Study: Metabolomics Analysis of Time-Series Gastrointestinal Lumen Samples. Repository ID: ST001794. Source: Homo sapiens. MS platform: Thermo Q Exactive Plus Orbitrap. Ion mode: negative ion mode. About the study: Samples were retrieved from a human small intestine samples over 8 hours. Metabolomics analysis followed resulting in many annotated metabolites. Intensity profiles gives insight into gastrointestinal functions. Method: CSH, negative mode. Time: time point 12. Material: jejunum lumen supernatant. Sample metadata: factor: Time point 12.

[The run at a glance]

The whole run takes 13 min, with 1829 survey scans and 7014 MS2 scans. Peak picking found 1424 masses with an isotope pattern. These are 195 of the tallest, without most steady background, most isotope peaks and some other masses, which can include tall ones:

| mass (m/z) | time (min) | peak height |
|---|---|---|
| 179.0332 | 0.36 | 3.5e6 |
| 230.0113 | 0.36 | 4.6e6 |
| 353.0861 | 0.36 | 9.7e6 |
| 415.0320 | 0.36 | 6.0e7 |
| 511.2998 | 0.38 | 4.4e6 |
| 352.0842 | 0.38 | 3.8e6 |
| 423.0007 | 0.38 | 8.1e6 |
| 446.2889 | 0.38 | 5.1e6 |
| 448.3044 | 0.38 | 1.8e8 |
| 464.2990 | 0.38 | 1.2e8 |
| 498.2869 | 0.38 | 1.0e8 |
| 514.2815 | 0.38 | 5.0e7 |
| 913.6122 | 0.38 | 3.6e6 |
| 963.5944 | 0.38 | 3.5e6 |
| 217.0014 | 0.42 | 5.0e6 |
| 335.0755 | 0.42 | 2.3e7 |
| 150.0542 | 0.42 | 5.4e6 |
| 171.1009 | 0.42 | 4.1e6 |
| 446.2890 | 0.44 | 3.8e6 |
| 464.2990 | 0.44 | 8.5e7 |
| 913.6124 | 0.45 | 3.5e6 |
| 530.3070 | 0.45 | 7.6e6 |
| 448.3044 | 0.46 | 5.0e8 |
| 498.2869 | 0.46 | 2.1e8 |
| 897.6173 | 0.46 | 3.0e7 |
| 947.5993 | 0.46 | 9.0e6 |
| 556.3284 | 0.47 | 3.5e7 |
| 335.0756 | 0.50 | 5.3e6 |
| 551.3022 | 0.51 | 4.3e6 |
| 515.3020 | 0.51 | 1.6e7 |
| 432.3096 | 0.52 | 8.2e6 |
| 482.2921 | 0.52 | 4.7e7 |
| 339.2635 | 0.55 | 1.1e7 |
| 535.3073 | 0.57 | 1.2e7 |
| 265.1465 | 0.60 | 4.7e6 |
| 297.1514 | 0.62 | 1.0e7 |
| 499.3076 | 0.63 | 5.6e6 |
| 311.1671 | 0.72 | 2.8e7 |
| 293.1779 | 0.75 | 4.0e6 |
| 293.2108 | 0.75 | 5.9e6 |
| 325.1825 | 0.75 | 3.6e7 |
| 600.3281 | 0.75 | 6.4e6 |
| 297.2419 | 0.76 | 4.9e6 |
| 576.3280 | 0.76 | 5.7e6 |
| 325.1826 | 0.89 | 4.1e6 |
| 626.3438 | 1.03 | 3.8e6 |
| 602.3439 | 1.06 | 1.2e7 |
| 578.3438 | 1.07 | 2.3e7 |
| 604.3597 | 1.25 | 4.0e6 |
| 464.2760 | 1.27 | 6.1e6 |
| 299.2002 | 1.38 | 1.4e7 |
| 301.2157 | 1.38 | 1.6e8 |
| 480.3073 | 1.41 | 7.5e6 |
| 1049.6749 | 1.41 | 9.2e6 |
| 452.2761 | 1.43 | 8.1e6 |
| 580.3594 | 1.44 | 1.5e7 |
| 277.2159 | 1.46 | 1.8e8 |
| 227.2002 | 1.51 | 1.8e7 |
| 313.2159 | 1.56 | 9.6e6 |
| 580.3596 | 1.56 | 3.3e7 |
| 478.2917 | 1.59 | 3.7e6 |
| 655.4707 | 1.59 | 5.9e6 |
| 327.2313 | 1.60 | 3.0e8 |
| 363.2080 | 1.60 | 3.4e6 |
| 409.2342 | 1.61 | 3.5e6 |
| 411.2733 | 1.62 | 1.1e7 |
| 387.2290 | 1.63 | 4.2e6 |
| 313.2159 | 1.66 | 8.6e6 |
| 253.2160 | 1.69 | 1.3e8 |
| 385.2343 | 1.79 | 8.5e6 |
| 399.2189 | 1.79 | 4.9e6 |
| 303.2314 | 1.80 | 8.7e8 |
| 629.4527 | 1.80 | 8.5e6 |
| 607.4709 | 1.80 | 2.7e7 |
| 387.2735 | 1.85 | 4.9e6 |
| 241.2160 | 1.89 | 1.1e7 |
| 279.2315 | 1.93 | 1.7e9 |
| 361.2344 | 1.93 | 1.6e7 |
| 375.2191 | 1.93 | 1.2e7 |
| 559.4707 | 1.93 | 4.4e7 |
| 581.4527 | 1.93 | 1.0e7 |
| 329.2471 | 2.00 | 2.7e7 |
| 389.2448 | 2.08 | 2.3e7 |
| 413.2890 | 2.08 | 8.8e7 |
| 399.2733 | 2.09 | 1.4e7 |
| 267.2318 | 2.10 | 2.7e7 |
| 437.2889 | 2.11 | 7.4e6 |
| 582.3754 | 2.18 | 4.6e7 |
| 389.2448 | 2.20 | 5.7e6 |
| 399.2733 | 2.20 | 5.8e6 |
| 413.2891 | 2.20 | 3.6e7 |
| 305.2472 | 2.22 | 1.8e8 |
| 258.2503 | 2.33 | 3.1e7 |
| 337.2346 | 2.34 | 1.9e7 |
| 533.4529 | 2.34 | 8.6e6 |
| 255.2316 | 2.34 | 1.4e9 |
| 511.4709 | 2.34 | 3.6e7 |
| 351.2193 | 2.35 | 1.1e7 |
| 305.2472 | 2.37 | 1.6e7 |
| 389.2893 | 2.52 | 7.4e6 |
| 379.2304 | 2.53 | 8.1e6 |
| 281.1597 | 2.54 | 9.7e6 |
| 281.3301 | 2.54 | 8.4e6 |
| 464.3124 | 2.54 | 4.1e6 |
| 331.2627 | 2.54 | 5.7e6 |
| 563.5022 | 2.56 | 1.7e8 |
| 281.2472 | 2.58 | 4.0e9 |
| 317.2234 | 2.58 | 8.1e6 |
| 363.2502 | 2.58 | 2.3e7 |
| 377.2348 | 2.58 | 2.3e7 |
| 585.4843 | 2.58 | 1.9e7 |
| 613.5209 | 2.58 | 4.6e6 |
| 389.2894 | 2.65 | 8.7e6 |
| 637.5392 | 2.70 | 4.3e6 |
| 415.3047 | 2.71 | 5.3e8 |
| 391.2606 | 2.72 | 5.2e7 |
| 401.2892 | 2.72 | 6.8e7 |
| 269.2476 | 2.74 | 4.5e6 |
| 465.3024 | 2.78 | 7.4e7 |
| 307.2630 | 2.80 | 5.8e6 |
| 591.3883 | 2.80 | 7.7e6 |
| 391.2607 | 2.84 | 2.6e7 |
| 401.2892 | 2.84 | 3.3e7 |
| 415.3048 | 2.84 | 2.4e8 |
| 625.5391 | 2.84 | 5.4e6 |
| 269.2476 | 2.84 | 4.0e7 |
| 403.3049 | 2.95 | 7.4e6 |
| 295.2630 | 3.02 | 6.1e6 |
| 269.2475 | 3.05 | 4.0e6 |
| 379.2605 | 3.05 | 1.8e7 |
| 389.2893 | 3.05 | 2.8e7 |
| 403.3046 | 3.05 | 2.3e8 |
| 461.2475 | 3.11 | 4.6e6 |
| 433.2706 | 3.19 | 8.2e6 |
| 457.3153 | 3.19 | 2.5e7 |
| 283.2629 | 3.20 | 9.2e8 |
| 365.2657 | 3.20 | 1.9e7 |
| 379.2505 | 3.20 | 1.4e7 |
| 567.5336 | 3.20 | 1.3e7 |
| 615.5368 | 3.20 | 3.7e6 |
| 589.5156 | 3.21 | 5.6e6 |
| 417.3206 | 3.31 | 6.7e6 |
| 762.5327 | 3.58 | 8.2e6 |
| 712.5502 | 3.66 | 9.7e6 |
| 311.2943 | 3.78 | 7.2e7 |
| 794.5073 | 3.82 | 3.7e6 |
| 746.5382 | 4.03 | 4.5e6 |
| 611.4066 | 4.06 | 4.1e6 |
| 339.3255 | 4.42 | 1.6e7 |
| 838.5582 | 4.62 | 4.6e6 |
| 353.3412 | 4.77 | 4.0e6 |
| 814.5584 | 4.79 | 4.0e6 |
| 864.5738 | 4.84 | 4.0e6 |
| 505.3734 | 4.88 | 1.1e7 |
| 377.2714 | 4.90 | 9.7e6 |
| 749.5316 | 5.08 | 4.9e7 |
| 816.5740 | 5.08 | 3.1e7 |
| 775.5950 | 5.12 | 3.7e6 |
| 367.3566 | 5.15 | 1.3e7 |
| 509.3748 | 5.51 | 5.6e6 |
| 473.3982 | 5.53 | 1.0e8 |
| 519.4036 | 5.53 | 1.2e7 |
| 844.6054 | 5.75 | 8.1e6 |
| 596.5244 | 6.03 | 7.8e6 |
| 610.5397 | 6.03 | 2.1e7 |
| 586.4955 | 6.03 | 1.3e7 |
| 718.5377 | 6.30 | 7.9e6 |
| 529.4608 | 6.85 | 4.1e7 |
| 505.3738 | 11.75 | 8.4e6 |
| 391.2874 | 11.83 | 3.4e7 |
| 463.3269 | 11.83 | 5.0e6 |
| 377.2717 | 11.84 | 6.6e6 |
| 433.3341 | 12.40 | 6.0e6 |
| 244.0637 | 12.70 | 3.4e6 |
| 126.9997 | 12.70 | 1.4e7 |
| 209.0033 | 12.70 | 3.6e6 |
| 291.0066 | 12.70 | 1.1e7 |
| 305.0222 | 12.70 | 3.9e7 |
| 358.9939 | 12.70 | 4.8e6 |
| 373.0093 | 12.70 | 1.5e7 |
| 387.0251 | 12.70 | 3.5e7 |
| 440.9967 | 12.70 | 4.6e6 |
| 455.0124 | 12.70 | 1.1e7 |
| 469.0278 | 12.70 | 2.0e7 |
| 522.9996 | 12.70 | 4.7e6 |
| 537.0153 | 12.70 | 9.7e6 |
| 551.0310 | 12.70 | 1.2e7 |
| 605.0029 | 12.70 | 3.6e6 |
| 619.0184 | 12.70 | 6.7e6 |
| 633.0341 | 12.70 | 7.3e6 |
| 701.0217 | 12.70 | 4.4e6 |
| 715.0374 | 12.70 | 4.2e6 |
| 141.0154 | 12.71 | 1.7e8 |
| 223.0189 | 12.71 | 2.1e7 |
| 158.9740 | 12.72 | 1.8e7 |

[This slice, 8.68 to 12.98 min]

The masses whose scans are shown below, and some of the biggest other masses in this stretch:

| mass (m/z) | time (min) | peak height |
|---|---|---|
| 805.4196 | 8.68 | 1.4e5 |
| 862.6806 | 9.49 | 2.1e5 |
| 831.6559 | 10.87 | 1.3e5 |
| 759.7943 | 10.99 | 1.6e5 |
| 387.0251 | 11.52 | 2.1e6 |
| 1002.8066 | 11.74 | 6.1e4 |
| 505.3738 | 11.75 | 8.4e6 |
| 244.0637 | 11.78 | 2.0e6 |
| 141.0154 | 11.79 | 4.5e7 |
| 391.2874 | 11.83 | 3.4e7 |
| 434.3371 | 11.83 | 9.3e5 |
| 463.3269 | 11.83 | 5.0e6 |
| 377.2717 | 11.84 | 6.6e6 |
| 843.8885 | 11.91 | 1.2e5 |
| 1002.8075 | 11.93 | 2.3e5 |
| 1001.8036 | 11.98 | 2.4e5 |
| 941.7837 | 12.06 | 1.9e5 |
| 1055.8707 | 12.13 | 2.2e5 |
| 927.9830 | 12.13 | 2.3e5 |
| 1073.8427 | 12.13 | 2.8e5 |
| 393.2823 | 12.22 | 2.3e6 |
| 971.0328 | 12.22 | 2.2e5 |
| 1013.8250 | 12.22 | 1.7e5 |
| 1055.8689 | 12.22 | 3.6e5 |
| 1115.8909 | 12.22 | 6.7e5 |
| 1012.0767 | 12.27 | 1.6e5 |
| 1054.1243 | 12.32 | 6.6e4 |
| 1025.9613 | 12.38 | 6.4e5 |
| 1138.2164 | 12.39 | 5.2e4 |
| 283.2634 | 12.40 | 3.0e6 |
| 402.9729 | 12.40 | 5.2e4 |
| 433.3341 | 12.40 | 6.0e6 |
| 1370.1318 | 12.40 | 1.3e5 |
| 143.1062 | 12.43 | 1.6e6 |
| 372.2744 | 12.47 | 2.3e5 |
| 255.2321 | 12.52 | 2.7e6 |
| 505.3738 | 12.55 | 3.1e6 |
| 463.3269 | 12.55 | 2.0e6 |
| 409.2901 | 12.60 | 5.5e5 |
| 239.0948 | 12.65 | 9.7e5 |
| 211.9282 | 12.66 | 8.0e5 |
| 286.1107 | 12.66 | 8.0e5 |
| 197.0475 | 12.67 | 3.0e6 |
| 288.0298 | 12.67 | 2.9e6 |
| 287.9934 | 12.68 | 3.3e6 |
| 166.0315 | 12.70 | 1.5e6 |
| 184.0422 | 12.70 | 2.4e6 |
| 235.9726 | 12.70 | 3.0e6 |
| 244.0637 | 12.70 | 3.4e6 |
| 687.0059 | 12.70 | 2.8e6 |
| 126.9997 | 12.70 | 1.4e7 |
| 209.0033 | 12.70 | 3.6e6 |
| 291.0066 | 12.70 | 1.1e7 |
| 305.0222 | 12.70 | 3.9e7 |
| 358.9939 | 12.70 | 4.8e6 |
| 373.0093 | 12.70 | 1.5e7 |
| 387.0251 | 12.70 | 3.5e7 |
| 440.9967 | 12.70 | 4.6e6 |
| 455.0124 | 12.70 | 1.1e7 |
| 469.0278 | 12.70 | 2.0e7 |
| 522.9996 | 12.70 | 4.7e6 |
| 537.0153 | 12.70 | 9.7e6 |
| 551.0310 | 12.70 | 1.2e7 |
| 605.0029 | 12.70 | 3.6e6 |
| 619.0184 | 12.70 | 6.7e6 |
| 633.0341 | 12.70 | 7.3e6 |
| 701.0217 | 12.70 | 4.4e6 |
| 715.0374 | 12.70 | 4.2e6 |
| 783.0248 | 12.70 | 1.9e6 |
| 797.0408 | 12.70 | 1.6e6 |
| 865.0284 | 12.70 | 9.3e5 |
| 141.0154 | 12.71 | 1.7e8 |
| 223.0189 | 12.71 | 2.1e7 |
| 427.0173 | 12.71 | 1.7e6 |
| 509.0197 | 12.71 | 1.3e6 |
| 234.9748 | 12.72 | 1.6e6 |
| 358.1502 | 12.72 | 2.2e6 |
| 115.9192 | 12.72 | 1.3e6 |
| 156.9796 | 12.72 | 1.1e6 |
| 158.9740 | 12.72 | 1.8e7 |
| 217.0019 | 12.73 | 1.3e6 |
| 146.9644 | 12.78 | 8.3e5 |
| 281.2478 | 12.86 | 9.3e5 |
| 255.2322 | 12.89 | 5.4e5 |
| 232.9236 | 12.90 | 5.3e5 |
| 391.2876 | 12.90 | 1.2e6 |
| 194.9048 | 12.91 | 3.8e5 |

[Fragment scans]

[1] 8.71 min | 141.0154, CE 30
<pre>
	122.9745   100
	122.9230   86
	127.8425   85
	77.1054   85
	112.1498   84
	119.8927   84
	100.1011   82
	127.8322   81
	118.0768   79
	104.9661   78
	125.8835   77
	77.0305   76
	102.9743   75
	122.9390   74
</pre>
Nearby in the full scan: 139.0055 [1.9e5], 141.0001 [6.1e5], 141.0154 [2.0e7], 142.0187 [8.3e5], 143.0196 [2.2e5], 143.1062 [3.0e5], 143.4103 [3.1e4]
Reads as inorganic or metal-containing ion.

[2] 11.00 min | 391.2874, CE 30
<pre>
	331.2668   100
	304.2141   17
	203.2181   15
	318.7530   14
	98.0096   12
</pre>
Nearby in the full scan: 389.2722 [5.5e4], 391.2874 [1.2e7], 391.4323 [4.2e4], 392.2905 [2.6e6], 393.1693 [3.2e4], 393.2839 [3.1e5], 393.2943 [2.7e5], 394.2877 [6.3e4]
Tentative composition C21H43O4S-. This scan alone may not settle the call.
Peak formulas, by exact mass: 331.2668 C19H39O2S-
Chance of each structure for C21H44O4S [M-H]-: 3-octadecylsulfonylpropane-1,2-diol, CCCCCCCCCCCCCCCCCCS(=O)(=O)CC(O)CO, p=14% | something else, p=86%

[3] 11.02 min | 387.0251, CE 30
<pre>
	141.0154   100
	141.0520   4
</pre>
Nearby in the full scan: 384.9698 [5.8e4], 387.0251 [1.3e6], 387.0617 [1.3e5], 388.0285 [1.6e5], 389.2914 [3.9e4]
Likely salt cluster ion: C10H15O10Na4-.

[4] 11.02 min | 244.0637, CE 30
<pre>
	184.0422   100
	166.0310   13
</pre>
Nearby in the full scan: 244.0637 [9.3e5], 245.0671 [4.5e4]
Tentative composition C10H14NO4S-. This scan alone may not settle the call.
Peak formulas, by exact mass: 184.0422 C8H10NO2S-

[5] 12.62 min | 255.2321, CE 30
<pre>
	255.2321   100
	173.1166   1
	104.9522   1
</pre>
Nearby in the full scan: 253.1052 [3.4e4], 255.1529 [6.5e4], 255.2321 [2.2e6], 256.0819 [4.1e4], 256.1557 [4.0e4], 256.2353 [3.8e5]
Tentative composition C16H31O2-.

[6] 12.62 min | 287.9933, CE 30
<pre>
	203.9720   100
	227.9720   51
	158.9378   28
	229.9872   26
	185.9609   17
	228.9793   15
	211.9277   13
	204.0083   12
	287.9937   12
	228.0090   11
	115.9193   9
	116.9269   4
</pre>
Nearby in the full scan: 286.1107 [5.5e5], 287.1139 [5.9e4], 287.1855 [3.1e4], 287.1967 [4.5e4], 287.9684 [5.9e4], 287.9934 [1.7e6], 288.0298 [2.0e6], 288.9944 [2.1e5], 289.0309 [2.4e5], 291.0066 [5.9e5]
Reads as inorganic or metal-containing ion. The spectrum may be mixed.

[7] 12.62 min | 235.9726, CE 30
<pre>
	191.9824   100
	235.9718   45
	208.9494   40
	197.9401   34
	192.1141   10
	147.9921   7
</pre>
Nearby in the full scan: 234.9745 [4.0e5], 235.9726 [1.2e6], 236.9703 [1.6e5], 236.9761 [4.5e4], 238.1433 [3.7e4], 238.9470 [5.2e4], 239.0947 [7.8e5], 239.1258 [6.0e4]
Reads as inorganic or metal-containing ion.

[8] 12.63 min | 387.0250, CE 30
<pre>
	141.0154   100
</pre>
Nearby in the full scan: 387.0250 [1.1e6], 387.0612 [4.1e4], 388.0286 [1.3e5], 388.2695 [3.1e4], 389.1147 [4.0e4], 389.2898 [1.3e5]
Likely salt cluster ion: C10H15O10Na4-.

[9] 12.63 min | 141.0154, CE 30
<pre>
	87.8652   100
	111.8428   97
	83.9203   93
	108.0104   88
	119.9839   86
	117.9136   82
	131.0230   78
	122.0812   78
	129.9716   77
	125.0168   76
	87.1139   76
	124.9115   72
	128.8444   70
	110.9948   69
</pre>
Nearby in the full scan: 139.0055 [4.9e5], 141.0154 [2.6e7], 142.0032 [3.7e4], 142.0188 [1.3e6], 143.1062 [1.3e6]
Reads as inorganic or metal-containing ion.

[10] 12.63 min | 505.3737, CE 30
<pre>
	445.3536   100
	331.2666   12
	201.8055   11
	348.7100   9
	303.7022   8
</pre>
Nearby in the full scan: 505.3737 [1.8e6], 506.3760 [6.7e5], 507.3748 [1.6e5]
Tentative composition C27H53O8-. This scan alone may not settle the call.

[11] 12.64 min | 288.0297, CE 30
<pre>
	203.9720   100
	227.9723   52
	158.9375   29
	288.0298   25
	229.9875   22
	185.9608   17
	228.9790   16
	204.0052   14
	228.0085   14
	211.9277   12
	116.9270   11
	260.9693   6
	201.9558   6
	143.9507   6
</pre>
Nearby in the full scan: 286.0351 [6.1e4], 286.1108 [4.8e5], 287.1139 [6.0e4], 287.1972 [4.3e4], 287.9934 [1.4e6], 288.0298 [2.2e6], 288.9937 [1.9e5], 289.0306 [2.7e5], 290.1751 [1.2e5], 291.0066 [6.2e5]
Reads as inorganic or metal-containing ion.

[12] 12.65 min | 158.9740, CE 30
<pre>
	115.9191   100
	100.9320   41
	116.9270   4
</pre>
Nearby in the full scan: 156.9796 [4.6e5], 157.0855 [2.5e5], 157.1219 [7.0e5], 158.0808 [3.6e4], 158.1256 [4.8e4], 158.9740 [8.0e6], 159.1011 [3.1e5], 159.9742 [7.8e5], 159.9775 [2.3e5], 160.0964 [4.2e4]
Reads as inorganic or metal-containing ion.

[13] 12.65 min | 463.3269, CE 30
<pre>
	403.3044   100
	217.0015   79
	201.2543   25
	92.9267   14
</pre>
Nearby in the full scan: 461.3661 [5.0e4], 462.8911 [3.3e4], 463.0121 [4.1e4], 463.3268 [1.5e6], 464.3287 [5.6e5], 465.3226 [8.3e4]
Tentative composition C24H47O8-. This scan alone may not settle the call. Some main peaks are unassigned, so the spectrum may be mixed.

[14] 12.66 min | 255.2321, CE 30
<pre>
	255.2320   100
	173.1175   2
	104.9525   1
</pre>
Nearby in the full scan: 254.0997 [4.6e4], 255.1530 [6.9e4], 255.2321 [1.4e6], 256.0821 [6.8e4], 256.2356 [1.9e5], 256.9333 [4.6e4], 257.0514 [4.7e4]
Tentative composition C16H31O2-.

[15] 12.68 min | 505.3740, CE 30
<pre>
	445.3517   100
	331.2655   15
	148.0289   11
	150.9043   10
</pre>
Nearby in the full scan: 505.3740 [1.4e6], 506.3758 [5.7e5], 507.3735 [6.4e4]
Tentative composition C27H53O8-.
Peak formulas, by exact mass: 445.3517 C25H49O6-

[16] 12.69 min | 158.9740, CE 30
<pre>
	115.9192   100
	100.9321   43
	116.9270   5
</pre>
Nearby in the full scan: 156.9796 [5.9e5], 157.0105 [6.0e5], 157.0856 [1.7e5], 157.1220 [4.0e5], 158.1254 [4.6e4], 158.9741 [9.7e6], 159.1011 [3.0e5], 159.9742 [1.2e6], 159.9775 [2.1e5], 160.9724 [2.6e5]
Reads as inorganic or metal-containing ion.

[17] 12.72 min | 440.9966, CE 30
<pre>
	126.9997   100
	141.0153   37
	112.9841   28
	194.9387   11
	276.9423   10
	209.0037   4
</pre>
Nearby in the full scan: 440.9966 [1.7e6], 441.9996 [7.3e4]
Likely salt cluster ion: C10H12O10F3Na4-.

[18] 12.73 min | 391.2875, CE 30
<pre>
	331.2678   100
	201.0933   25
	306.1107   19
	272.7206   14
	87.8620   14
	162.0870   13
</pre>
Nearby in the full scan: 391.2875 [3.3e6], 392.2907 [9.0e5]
Tentative composition C21H43O4S-. This scan alone may not settle the call.

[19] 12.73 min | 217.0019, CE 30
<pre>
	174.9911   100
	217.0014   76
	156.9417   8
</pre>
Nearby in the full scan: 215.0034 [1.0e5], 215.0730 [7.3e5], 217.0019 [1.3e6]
Precursor loses C2H2O to 174.9911. Candidate ion formulas, none certain: C7H6ClN2O4- 0.17.

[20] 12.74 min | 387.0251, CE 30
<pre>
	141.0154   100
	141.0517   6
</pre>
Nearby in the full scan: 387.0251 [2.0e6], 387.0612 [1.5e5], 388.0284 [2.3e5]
Likely salt cluster ion: C10H15O10Na4-.

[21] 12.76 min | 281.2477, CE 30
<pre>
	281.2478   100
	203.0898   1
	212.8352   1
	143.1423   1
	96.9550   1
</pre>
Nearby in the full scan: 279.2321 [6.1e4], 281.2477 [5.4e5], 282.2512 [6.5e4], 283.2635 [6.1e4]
Tentative composition C18H33O2-.

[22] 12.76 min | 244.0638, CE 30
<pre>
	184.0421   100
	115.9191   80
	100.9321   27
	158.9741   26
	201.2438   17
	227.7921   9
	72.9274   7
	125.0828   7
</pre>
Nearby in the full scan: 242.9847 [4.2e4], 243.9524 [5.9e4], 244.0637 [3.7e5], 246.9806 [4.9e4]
Precursor loses C2H4O2 to 184.0421.

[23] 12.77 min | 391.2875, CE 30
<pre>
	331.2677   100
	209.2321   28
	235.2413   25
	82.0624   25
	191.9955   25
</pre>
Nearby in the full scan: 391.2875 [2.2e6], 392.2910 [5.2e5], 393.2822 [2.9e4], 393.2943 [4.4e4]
Tentative composition C21H43O4S-. This scan alone may not settle the call.

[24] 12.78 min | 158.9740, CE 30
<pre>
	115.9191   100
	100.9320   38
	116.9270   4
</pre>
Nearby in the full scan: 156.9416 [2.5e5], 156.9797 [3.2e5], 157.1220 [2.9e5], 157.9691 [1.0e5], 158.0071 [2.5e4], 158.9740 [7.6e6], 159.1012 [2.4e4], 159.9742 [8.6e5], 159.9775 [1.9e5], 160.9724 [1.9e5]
Reads as inorganic or metal-containing ion.

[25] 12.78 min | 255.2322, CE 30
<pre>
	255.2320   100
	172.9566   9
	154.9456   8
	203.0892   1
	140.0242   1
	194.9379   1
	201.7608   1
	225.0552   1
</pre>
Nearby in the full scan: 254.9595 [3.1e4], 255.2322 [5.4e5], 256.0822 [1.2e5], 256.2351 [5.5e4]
Tentative composition C16H31O2-.

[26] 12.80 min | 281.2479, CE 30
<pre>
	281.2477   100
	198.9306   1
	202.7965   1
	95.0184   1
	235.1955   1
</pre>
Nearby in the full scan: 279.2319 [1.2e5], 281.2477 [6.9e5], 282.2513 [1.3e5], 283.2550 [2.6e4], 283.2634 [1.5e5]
Ion formula C18H33O2-; adduct and structure open.

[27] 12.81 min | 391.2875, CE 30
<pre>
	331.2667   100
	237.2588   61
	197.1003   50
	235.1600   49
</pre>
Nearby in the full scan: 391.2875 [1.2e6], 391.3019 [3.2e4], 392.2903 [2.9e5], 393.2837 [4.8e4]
Tentative composition C21H43O4S-. This scan alone may not settle the call.
Peak formulas, by exact mass: 197.1003 C11H17OS- | 331.2667 C19H39O2S-
Chance of each structure for C21H44O4S [M-H]-: 3-octadecylsulfonylpropane-1,2-diol, CCCCCCCCCCCCCCCCCCS(=O)(=O)CC(O)CO, p=14% | something else, p=86%

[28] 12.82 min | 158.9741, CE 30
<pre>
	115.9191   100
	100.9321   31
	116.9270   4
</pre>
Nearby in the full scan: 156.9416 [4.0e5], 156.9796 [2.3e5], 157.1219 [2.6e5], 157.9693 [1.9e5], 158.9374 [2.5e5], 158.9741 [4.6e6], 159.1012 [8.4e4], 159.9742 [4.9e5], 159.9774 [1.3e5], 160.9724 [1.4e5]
Reads as inorganic or metal-containing ion.

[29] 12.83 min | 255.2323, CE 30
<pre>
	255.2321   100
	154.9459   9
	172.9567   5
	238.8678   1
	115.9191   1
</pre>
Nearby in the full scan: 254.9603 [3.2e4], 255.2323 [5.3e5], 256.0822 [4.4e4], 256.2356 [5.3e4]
Tentative composition C16H31O2-.

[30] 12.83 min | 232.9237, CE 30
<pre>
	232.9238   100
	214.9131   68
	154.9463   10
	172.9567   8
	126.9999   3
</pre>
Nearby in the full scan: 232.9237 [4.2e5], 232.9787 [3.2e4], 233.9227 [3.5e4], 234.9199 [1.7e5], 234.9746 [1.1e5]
Reads as inorganic or metal-containing ion.

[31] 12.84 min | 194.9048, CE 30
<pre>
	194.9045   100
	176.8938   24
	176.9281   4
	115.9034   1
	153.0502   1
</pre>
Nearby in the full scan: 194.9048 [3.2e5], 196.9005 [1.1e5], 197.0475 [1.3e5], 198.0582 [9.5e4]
Reads as inorganic or metal-containing ion.

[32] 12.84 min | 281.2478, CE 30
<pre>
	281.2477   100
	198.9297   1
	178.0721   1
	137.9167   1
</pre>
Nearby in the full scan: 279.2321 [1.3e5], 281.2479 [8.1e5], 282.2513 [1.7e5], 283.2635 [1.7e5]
Likely formula C18H34O2 ([M-H]-, ion C18H33O2-).

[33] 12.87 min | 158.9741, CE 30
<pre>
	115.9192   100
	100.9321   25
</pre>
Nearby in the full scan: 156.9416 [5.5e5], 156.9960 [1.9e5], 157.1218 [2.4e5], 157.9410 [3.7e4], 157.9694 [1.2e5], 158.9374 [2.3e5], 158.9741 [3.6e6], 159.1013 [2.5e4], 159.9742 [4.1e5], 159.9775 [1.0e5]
Reads as inorganic or metal-containing ion.

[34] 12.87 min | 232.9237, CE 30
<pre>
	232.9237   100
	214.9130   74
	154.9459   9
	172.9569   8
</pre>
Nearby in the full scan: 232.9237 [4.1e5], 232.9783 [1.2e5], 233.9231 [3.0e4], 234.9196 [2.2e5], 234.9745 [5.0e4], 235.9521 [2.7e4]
Reads as inorganic or metal-containing ion.

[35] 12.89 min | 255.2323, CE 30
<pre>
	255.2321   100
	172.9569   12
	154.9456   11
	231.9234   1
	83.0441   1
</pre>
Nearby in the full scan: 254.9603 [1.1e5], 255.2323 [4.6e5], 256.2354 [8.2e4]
Ion formula C16H31O2-; adduct and structure open.

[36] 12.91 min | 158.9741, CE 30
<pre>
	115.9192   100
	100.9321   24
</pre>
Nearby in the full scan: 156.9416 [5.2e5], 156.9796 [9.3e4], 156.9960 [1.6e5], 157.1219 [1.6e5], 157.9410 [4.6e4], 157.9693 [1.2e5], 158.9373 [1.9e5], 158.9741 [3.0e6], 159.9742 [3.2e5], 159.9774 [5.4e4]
Reads as inorganic or metal-containing ion.

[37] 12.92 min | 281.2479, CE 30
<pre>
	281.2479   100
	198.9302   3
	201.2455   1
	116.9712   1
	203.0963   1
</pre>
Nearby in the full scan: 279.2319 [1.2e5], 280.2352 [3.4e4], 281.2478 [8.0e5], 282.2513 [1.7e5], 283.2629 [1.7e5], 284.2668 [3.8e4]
Likely formula C18H34O2 ([M-H]-, ion C18H33O2-).

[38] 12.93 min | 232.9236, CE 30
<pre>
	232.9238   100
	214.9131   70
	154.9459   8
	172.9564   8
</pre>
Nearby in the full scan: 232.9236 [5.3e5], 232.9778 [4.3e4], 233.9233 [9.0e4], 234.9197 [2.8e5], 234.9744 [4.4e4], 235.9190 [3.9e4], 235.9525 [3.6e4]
Reads as inorganic or metal-containing ion.

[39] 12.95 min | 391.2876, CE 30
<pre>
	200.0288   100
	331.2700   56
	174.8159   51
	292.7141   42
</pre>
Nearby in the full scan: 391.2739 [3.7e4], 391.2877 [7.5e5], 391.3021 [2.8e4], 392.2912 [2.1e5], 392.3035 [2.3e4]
Tentative composition C21H43O4S-. This scan alone may not settle the call.

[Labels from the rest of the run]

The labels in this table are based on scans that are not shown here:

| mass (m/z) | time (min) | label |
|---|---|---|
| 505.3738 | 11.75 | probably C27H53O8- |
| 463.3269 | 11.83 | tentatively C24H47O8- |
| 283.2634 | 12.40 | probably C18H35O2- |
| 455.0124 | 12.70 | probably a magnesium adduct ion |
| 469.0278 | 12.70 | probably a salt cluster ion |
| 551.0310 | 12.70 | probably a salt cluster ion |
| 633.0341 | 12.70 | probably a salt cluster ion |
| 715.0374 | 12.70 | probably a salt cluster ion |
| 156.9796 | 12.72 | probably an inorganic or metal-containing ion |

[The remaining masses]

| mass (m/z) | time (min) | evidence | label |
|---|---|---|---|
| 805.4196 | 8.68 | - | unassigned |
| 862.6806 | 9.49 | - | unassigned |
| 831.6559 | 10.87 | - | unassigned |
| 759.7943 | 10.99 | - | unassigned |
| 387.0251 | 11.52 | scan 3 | probably a salt cluster ion |
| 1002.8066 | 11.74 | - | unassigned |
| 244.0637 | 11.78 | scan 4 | tentatively C10H14NO4S- |
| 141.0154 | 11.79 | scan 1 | probably an inorganic or metal-containing ion |
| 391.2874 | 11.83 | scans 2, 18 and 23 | tentatively C21H43O4S- |
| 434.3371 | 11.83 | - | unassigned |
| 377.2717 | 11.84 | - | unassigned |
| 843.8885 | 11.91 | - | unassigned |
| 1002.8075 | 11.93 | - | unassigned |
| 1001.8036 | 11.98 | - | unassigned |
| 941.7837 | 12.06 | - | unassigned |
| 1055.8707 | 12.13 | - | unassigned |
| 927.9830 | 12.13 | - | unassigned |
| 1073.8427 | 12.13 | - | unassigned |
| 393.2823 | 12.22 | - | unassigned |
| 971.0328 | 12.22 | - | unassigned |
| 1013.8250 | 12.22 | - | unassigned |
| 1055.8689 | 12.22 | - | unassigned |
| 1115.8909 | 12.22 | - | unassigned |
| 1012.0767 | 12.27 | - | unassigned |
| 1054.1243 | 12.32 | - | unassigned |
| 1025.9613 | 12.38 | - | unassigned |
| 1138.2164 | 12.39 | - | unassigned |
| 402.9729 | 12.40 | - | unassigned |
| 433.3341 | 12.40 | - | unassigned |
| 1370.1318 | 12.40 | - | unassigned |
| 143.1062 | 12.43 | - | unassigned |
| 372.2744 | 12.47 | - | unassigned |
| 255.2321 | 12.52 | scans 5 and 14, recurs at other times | tentatively C16H31O2- (perhaps background, or a peak's tail) |
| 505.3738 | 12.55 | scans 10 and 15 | tentatively C27H53O8- |
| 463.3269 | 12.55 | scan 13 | tentatively C24H47O8- (the spectrum may be mixed) |
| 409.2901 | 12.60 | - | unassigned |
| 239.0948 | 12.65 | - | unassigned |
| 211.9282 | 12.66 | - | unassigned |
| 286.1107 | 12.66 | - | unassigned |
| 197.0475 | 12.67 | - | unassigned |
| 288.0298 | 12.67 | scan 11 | probably an inorganic or metal-containing ion |
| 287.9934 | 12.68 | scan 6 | probably an inorganic or metal-containing ion |
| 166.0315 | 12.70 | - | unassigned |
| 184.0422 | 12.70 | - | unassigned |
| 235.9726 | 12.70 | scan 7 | probably an inorganic or metal-containing ion |
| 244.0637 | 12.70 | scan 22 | unassigned |
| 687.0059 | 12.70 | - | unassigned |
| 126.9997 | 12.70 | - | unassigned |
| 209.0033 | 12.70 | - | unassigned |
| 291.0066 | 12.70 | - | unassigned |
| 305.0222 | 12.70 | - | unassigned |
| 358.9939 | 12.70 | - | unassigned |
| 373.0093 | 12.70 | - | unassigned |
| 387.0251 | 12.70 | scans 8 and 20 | probably a salt cluster ion |
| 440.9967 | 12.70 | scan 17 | probably a salt cluster ion |
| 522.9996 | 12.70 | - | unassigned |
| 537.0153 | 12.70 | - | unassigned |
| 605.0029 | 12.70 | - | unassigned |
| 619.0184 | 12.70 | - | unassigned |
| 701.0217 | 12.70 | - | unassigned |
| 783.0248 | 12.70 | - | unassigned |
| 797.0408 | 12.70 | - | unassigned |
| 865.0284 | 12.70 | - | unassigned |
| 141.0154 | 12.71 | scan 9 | probably an inorganic or metal-containing ion |
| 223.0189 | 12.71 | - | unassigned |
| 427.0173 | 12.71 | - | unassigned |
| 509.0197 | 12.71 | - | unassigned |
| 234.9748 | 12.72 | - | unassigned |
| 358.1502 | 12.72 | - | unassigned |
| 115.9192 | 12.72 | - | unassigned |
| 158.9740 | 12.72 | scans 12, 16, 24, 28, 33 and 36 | probably an inorganic or metal-containing ion |
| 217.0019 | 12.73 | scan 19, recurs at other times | unassigned (perhaps background, or a peak's tail) |
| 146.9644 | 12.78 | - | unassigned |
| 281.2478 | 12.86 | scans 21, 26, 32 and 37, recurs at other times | probably C18H34O2 [M-H]- (perhaps background, or a peak's tail) |
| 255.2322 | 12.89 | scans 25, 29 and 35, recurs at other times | tentatively C16H31O2- (perhaps background, or a peak's tail) |
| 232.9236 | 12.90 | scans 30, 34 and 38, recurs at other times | probably an inorganic or metal-containing ion (perhaps background, or a peak's tail) |
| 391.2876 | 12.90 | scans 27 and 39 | tentatively C21H43O4S- |
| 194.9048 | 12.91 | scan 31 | probably an inorganic or metal-containing ion |